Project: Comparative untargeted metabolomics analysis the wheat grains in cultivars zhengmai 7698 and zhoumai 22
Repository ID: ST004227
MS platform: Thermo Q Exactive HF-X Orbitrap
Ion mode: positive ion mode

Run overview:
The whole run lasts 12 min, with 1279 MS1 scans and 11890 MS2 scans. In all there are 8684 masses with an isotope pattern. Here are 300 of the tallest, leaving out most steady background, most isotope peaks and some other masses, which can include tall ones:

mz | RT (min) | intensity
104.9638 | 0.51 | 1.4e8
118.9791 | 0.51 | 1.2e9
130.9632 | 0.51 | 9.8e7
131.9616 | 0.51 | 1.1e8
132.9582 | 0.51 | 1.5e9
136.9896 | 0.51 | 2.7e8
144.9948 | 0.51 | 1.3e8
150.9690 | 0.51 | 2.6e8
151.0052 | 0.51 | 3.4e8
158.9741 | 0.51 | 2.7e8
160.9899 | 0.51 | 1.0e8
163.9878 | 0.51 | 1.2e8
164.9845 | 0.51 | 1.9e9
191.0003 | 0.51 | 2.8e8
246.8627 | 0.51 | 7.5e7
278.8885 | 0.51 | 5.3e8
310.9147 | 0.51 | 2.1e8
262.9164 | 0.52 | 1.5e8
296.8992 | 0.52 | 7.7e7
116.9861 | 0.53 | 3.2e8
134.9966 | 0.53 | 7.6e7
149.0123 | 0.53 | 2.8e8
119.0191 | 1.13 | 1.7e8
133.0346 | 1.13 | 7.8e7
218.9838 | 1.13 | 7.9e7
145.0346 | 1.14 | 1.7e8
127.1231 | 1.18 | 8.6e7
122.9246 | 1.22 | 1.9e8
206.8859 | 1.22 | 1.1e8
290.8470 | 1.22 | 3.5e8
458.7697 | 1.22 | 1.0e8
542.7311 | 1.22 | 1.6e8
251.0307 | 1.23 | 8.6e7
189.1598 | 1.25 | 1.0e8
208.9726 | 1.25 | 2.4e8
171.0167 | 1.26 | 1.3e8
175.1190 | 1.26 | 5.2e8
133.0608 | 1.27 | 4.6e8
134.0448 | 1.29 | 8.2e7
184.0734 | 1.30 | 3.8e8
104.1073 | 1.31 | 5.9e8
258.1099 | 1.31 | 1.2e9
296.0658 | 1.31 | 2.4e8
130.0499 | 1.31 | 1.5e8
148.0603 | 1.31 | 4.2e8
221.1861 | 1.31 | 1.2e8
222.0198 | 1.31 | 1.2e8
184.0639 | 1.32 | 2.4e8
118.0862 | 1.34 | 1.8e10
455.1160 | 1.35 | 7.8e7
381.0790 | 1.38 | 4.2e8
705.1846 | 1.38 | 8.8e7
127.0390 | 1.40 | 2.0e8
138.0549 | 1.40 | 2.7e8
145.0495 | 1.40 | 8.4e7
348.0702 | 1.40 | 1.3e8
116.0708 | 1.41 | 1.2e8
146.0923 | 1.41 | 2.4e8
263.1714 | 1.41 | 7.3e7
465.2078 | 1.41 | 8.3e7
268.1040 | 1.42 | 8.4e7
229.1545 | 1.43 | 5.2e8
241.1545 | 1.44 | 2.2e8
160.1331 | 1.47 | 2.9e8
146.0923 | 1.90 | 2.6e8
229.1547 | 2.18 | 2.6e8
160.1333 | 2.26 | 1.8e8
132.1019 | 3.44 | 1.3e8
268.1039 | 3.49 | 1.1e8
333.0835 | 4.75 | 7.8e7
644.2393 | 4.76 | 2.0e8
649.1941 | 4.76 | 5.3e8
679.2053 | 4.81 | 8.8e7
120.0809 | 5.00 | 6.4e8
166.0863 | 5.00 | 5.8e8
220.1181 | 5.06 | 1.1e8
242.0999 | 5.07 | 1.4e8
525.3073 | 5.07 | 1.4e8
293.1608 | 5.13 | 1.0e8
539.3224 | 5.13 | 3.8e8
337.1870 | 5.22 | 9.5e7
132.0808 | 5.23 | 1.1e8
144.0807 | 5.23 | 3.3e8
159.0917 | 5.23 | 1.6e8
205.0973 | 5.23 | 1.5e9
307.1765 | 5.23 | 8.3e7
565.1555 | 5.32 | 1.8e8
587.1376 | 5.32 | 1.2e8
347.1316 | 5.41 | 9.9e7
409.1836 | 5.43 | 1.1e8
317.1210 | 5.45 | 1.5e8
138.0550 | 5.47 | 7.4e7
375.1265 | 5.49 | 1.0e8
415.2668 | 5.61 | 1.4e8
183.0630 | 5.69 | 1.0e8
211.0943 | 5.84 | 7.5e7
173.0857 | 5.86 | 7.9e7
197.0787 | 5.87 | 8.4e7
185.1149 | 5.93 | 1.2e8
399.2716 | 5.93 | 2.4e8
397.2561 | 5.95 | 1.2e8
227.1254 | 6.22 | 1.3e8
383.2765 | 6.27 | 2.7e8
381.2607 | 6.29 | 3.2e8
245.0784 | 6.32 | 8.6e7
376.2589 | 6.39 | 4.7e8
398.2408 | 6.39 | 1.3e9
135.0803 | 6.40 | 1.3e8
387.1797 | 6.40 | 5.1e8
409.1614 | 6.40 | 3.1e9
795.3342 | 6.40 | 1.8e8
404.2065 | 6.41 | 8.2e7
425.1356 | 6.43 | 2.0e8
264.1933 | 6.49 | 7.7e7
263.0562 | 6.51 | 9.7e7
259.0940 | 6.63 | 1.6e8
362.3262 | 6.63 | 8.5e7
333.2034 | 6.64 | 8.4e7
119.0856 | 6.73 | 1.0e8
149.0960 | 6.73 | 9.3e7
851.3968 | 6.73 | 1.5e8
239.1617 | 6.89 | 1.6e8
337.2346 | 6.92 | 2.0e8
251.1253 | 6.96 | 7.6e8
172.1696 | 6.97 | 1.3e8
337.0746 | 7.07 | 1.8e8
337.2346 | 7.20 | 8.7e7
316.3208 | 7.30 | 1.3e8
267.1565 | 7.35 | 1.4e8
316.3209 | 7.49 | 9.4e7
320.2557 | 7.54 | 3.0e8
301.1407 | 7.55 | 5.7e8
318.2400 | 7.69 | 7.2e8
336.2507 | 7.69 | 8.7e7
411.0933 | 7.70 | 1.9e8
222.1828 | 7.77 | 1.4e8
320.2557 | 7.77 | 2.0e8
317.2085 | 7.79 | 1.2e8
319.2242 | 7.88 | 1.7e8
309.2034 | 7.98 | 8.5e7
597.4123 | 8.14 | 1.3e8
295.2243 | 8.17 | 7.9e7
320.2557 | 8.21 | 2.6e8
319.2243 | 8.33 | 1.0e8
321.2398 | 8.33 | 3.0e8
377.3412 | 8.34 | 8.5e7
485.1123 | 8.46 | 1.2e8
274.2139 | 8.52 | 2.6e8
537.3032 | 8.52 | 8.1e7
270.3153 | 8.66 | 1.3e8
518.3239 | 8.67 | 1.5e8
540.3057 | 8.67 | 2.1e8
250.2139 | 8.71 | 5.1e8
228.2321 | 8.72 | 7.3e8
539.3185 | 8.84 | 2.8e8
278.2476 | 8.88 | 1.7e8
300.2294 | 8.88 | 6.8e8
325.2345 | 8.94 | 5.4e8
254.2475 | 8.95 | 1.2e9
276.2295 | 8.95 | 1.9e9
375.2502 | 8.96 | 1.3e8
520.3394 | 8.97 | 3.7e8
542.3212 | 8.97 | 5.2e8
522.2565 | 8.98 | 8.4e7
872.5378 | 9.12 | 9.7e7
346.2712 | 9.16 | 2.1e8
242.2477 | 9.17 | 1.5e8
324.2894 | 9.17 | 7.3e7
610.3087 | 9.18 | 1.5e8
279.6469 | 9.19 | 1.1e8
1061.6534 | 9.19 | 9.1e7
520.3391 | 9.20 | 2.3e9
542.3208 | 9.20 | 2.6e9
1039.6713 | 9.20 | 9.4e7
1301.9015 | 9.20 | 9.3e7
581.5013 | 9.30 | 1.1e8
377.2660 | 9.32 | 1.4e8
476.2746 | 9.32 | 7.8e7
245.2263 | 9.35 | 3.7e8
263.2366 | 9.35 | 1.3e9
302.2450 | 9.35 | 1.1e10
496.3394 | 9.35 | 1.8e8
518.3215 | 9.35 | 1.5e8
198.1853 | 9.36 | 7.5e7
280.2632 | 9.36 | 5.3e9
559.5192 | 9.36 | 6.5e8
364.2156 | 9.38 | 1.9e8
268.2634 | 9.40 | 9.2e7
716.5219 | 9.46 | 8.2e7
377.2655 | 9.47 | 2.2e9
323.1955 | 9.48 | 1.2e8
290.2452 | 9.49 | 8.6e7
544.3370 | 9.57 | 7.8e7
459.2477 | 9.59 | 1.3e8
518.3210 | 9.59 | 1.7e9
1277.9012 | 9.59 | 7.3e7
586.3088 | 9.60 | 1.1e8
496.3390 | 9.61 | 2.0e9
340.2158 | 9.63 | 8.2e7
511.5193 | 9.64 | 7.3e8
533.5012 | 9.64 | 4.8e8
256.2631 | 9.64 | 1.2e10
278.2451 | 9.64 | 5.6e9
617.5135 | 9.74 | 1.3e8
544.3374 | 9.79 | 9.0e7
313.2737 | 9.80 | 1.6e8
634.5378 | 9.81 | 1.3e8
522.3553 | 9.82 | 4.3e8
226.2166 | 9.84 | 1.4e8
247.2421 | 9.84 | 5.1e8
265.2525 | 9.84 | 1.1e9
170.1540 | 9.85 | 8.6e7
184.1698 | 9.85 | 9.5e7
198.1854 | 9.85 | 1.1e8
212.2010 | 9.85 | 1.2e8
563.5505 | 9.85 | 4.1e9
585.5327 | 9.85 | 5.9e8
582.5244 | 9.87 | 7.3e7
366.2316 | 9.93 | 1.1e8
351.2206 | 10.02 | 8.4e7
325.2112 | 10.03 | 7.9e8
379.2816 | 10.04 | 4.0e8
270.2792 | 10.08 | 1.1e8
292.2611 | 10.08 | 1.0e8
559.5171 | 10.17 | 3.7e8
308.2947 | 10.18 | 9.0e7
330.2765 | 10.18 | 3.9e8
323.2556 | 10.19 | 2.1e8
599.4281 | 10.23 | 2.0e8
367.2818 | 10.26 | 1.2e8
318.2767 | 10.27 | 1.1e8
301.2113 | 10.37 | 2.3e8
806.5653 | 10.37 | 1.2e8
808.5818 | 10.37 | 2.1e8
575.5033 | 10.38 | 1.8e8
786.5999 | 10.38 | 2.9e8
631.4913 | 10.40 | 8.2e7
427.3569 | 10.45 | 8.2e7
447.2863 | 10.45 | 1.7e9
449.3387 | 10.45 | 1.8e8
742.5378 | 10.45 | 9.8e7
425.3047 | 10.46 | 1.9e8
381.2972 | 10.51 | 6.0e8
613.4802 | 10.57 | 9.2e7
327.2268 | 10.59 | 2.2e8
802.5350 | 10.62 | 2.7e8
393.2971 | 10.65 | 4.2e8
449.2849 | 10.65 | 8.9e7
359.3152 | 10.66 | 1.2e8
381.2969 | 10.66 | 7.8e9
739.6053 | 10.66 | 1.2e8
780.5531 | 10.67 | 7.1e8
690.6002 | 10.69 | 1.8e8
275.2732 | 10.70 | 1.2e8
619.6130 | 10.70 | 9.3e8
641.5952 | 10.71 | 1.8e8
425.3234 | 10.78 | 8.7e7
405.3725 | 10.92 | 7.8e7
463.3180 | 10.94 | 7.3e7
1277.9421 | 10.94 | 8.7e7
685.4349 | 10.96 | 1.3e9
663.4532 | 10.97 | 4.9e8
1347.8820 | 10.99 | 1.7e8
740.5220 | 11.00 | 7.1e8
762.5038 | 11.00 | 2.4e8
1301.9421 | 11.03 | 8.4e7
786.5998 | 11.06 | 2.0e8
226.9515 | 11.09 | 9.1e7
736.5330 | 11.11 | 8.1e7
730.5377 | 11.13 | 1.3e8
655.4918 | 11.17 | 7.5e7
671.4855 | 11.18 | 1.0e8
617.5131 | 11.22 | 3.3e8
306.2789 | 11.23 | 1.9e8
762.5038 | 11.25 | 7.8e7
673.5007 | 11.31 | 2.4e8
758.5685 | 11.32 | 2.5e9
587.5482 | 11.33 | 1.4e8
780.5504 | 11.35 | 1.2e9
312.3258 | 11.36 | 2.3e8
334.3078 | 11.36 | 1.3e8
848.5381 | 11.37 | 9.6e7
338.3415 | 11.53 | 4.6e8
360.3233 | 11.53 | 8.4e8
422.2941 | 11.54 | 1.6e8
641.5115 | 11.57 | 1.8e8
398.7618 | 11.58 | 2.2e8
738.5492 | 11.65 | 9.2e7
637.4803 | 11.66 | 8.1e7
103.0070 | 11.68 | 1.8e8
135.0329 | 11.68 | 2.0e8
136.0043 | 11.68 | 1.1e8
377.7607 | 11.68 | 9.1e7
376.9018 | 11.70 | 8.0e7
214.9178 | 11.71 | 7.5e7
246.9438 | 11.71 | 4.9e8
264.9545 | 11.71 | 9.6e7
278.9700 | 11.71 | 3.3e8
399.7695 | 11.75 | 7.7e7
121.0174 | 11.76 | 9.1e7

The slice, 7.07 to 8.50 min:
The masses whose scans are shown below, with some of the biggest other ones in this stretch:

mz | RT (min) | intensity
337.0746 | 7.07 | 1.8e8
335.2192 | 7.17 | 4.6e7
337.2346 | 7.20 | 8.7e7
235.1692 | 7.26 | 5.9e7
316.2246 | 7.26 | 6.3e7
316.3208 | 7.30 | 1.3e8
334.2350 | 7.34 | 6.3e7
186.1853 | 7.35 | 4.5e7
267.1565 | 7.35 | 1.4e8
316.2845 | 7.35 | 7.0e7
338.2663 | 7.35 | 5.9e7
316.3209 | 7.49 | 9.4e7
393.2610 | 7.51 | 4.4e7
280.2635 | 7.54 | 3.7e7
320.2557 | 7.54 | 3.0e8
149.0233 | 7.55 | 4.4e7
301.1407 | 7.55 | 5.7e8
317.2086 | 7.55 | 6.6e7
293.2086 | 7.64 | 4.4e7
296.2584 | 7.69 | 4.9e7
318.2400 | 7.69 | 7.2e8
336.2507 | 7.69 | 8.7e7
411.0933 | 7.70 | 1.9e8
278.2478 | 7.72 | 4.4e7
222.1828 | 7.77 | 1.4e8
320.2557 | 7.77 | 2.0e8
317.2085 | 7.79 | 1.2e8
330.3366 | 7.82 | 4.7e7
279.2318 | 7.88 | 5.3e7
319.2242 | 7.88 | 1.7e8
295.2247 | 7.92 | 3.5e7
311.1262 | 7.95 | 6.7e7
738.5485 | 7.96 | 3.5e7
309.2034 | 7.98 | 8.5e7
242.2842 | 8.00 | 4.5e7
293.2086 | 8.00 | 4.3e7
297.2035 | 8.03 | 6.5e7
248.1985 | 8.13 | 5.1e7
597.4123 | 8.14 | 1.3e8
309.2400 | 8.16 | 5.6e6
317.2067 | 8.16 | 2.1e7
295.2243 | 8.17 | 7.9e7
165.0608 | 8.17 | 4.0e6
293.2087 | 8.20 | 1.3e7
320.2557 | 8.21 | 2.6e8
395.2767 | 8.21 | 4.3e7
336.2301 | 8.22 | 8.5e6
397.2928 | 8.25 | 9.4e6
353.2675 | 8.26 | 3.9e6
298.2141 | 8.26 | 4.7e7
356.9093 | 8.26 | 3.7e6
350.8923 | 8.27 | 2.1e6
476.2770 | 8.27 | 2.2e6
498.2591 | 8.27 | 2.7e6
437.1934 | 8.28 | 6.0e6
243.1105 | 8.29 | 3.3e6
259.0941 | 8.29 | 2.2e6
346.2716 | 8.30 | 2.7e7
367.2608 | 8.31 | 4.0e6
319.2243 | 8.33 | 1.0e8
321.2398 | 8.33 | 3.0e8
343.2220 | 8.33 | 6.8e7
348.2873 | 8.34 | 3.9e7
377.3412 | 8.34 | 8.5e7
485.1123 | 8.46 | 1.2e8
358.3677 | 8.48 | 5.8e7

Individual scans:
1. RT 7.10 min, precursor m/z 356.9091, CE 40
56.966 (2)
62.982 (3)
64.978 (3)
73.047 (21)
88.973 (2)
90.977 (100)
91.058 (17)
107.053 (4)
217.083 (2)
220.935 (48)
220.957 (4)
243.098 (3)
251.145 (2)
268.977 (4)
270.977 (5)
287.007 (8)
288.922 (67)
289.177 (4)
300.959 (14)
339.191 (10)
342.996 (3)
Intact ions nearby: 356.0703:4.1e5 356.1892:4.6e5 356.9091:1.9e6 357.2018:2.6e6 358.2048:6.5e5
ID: Likely inorganic or metal-containing ion. A better scan would help confirm this. (p = 0.78) The spectrum may be mixed.

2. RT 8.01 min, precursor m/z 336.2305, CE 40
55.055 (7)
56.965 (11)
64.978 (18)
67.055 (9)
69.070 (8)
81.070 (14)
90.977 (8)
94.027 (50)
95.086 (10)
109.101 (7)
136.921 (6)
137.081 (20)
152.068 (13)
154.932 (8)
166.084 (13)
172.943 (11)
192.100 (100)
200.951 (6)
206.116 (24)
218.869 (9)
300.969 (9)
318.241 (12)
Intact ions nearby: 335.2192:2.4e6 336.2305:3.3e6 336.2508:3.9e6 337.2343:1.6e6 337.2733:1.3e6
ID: Low-mass fragments fit 109.101 C8H13+, 95.086 C7H11+, 81.070 C6H9+, 69.070 C5H9+, 67.055 C5H7+, 55.055 C4H7+. The spectrum may be mixed.

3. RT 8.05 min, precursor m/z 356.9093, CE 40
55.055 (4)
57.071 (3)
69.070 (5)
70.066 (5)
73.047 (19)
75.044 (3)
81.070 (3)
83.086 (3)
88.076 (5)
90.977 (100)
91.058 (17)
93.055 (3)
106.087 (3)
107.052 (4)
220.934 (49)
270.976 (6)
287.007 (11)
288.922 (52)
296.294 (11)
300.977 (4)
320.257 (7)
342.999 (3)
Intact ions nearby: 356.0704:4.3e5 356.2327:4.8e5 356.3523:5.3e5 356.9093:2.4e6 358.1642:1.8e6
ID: Low-mass fragments fit 70.066 C4H8N+, 69.070 C5H9+.

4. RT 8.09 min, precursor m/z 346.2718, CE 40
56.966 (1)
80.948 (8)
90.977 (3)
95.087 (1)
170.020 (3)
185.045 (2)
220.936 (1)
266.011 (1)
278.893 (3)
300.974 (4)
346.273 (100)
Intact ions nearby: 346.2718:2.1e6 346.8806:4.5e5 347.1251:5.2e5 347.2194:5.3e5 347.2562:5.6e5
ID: Ion formula C20H37NNaO2+; adduct and structure open. This ion alone may not settle the call.

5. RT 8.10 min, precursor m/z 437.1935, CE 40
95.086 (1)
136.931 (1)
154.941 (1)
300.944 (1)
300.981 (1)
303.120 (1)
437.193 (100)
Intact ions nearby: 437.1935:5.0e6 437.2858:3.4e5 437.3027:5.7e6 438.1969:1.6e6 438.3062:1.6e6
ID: Ion formula probably C24H30NaO6+. A better scan would help confirm this. The spectrum may be mixed.

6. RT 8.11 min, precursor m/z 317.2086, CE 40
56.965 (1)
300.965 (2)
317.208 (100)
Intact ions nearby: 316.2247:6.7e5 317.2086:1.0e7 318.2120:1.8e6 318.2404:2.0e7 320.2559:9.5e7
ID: Ion formula C18H30NaO3+; adduct and structure open. This ion alone may not settle the call.

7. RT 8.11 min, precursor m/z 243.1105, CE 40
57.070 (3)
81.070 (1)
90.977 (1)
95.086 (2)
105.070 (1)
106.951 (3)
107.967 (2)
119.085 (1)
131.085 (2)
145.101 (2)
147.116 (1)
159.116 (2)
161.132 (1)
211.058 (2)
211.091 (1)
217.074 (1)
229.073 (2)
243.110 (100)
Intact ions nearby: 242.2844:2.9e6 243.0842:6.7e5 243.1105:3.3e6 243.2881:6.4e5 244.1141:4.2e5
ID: Ion formula C12H16N2NaO2+; adduct and structure open. This ion alone may not settle the call.

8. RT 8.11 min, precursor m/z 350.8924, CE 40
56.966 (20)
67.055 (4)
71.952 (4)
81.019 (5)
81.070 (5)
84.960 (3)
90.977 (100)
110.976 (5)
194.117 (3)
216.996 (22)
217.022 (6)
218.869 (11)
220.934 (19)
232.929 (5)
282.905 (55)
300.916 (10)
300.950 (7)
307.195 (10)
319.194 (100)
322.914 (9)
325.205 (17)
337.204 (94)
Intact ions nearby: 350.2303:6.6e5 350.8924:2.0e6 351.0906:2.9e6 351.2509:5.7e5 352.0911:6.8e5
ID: Likely inorganic or metal-containing ion. (p = 0.80) The spectrum may be mixed.

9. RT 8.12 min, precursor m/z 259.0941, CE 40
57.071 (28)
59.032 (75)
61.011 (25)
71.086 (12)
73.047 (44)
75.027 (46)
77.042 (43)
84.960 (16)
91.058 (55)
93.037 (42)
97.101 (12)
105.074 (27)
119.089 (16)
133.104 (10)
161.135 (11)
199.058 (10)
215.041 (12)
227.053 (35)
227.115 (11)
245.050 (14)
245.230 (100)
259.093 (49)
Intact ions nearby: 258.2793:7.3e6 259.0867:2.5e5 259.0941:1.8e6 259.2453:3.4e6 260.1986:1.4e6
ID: Ion formula probably C13H16NaO4+. The call may need more than this one scan. Much of the strong signal is not assigned to this ion. The spectrum may be mixed.

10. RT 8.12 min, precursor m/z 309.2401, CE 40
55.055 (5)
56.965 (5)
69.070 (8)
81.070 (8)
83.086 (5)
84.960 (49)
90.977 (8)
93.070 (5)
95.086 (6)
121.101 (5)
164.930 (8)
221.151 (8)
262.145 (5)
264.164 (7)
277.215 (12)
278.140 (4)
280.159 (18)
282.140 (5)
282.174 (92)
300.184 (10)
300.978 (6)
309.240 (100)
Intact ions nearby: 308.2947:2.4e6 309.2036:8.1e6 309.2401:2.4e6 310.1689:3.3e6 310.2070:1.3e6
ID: Ion formula probably C17H34NaO3+. The spectrum may be mixed.

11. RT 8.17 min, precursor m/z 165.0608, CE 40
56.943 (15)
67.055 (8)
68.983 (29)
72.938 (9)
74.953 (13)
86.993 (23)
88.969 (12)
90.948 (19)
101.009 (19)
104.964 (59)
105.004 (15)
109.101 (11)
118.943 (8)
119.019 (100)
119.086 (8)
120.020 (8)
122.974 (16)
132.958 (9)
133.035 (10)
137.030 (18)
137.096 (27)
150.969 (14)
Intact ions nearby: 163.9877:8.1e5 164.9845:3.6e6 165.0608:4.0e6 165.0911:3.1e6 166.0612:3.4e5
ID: Precursor loses C2H6O to 119.019. Low-mass fragments fit 119.086 C9H11+. The spectrum may be mixed.

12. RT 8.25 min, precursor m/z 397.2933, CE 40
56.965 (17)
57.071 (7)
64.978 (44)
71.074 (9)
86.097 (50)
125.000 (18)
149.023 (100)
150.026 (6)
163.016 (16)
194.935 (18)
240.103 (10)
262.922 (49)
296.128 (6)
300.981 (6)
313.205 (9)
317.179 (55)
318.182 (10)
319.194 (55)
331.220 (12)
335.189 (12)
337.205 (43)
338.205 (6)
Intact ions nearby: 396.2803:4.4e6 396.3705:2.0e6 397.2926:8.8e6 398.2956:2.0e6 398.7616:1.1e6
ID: Low-mass fragments fit 86.097 C5H12N+, 57.071 C4H9+.

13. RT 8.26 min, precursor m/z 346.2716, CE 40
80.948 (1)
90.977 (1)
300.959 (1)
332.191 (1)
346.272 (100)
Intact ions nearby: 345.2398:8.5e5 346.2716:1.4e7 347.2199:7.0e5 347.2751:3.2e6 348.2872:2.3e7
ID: Ion formula C20H37NNaO2+; adduct and structure open. This ion alone may not settle the call.

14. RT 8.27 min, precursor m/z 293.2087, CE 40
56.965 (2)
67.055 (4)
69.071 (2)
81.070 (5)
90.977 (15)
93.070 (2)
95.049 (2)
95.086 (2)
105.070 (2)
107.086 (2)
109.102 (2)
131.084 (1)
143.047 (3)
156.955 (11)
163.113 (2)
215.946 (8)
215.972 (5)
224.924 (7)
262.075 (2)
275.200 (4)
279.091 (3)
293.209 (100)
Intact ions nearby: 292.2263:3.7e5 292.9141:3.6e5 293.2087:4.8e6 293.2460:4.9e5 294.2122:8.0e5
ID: Low-mass fragments fit 109.102 C8H13+, 95.086 C7H11+, 93.070 C7H9+, 81.070 C6H9+, 69.071 C5H9+, 67.055 C5H7+.

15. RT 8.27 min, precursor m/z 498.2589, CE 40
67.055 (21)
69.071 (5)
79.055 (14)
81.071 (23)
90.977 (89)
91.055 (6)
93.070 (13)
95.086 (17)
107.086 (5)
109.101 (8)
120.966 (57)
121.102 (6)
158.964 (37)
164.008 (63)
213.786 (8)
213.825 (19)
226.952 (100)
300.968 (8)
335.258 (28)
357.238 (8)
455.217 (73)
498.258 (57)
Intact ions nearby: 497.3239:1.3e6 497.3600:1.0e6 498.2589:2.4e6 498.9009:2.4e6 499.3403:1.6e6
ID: Ion formula C23H42NNaO7P+; adduct and structure open. The spectrum may be mixed.

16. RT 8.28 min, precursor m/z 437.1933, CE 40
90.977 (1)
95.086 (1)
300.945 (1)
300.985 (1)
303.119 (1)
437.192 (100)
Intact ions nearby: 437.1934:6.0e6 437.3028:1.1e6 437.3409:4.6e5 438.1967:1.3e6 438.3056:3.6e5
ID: Ion formula probably C24H30NaO6+.

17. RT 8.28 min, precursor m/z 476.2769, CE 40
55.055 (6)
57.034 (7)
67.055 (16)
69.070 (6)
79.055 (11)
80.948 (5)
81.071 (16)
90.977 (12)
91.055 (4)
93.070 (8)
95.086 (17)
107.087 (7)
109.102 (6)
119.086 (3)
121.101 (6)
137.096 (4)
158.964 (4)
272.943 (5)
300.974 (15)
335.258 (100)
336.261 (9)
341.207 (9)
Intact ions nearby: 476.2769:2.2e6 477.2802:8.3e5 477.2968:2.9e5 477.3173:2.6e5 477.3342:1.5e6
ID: Lipid: LPE 18:3 (C23H42NO7P, [M+H]+).
Peaks: 55.055: C4H7+ | 57.034: C3H5O+ | 67.055: C5H7+ | 69.070: C5H9+ | 79.055: C6H7+ | 81.071: C6H9+ | 91.055: C7H7+ | 93.070: C7H9+ | 95.086: C7H11+ | 107.087: C8H11+ | 109.102: C8H13+ | 121.101: C9H13+ | 137.096: C9H13O+ | 335.258: C21H35O3+

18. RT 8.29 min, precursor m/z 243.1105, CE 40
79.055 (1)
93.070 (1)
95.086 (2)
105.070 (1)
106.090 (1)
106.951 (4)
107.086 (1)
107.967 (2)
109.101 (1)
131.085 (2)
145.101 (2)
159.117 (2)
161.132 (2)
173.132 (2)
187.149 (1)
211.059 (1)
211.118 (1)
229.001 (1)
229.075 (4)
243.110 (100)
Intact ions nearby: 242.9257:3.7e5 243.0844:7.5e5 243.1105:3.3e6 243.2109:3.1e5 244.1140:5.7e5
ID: Ion formula C12H16N2NaO2+; adduct and structure open. This ion alone may not settle the call.

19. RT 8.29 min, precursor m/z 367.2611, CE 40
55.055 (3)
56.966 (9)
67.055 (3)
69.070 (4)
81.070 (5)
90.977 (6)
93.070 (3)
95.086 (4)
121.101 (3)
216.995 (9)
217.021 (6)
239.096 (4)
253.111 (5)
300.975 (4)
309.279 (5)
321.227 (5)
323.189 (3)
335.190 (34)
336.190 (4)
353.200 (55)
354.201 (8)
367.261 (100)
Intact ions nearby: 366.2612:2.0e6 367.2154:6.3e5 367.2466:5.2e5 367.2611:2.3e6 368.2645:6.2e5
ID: Low-mass fragments fit 121.101 C9H13+, 95.086 C7H11+, 81.070 C6H9+, 69.070 C5H9+, 55.055 C4H7+.

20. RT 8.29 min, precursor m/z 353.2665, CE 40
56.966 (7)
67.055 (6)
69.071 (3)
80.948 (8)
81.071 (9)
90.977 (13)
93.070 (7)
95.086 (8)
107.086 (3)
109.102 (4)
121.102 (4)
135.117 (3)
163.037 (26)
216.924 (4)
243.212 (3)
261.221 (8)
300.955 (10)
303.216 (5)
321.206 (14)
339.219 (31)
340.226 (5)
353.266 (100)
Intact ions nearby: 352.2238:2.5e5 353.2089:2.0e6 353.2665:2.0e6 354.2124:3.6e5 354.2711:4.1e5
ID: Ion formula probably C19H38NaO4+. A better scan would help confirm this. The spectrum may be mixed.

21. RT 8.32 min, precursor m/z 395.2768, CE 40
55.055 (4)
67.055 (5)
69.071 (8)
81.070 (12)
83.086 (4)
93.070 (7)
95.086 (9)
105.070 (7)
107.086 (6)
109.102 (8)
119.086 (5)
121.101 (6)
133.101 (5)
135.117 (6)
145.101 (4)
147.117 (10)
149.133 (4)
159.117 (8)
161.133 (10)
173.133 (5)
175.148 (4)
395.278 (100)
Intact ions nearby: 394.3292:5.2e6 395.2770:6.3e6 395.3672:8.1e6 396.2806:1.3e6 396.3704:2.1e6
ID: Low-mass fragments fit 173.133 C13H17+, 161.133 C12H17+, 159.117 C12H15+, 149.133 C11H17+, 147.117 C11H15+, 145.101 C11H13+, 135.117 C10H15+, 133.101 C10H13+, 121.101 C9H13+, 119.086 C9H11+, 109.102 C8H13+, 107.086 C8H11+, 105.070 C8H9+, 95.086 C7H11+, 93.070 C7H9+, 83.086 C6H11+, 81.070 C6H9+, 69.071 C5H9+, 67.055 C5H7+, 55.055 C4H7+. Formula candidates: C21H40NaO5+ 0.14. The spectrum may be mixed.

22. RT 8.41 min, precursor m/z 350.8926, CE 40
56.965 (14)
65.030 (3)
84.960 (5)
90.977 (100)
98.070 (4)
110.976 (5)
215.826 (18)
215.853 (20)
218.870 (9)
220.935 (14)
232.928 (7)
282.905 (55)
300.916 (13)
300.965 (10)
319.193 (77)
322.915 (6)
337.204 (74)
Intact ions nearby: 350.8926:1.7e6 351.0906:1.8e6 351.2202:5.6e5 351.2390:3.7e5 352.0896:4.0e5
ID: Likely inorganic or metal-containing ion. (p = 0.80) The spectrum may be mixed.

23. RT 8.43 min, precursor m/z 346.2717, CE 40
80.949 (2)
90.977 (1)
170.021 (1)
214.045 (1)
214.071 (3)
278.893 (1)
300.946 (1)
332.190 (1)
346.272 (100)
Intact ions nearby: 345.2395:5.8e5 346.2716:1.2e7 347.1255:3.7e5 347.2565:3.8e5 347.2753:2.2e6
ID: Ion formula C20H37NNaO2+; adduct and structure open. This ion alone may not settle the call.

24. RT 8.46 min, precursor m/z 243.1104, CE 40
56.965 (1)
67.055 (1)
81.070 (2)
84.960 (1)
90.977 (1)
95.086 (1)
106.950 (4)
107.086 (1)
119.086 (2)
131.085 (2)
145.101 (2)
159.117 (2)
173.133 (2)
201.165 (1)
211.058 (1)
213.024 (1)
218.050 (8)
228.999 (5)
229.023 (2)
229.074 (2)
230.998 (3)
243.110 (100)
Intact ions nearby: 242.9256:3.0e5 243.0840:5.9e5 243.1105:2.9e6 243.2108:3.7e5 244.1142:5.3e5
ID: Ion formula C12H16N2NaO2+; adduct and structure open. This ion alone may not settle the call.

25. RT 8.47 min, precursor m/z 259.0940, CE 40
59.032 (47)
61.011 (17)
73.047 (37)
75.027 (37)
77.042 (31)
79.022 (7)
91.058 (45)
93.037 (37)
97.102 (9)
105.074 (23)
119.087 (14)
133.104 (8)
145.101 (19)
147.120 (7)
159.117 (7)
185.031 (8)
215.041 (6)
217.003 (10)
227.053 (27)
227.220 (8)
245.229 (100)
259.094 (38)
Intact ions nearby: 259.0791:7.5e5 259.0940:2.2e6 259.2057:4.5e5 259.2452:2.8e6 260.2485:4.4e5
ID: Low-mass fragments fit 159.117 C12H15+, 145.101 C11H13+, 97.102 C7H13+. The spectrum may be mixed.

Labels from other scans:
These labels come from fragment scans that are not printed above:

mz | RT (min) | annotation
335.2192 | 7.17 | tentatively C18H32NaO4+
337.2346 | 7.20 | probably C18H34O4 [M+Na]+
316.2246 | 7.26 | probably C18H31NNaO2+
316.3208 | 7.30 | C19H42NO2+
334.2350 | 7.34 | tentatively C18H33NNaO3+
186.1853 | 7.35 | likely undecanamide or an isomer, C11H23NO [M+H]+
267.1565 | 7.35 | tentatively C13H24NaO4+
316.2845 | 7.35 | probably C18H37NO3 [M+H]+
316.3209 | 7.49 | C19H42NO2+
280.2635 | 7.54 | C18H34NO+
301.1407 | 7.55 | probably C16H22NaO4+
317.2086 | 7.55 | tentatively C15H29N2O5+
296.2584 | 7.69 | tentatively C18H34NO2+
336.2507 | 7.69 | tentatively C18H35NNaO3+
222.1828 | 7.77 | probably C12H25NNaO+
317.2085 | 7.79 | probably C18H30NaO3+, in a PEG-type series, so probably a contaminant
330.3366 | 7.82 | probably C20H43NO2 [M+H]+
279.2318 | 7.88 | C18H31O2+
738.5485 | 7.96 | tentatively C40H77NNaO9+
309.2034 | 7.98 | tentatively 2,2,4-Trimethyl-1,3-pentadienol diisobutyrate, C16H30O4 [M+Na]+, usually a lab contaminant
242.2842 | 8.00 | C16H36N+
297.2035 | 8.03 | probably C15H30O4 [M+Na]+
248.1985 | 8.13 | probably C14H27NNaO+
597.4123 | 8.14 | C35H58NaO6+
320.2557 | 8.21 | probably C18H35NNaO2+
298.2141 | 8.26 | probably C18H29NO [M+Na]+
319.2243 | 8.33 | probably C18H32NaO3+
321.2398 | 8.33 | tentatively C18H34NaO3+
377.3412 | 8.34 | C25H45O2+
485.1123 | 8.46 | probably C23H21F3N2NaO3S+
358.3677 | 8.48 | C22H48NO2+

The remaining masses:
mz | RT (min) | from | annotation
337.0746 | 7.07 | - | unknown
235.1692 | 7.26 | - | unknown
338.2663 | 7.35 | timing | probably [M+Na]+ of the molecule that gives 316.2845 (C18H37NO3)
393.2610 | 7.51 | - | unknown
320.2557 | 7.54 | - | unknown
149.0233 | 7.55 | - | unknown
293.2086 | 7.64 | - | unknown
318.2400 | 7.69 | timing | probably [M+Na]+ of the molecule that gives 296.2584 (tentatively C18H33NO2)
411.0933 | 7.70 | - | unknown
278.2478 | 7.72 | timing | probably [M+H-H2O]+ of the molecule that gives 296.2584 (tentatively C18H33NO2)
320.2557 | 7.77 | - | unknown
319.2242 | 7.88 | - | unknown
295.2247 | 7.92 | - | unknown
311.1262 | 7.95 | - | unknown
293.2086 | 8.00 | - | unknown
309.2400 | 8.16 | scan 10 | tentatively C17H34NaO3+ (the spectrum may be mixed)
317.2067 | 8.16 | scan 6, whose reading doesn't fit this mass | unknown
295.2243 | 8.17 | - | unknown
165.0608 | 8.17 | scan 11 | unknown
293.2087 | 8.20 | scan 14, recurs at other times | unknown (perhaps background, or a peak's tail)
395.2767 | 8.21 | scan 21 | unknown
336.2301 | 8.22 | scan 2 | unknown
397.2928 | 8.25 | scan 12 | unknown
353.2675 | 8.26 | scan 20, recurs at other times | tentatively C19H38NaO4+ (the spectrum may be mixed) (perhaps background, or a peak's tail)
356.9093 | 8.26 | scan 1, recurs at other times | probably an inorganic or metal-containing ion (perhaps background, or a peak's tail)
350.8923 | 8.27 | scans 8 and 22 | probably an inorganic or metal-containing ion
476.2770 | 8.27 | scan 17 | LPE 18:3, C23H42NO7P [M+H]+
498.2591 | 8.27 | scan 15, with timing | probably [M+Na]+ of the molecule that gives 476.2770 (LPE 18:3)
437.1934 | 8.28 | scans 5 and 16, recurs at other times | tentatively C24H30NaO6+ (the spectrum may be mixed) (perhaps background, or a peak's tail)
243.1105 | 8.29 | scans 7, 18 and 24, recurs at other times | probably C12H16N2NaO2+ (perhaps background, or a peak's tail)
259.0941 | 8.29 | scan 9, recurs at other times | tentatively C13H16NaO4+ (the spectrum may be mixed) (perhaps background, or a peak's tail)
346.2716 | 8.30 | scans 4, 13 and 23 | probably C20H37NNaO2+
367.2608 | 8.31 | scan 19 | unknown
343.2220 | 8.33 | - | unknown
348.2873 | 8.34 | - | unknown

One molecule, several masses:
- At 7.35 min, 2 masses probably come from one molecule, C18H37NO3: 316.2845 [M+H]+ and 338.2663 [M+Na]+.
- At 7.69 min, 3 masses probably come from one molecule, C18H33NO2: 296.2584 [M+H]+, 318.2400 [M+Na]+ and 278.2478 [M+H-H2O]+.
- At 8.27 min, 2 masses probably come from one molecule, LPE 18:3 (C23H42NO7P): 476.2770 [M+H]+ and 498.2591 [M+Na]+.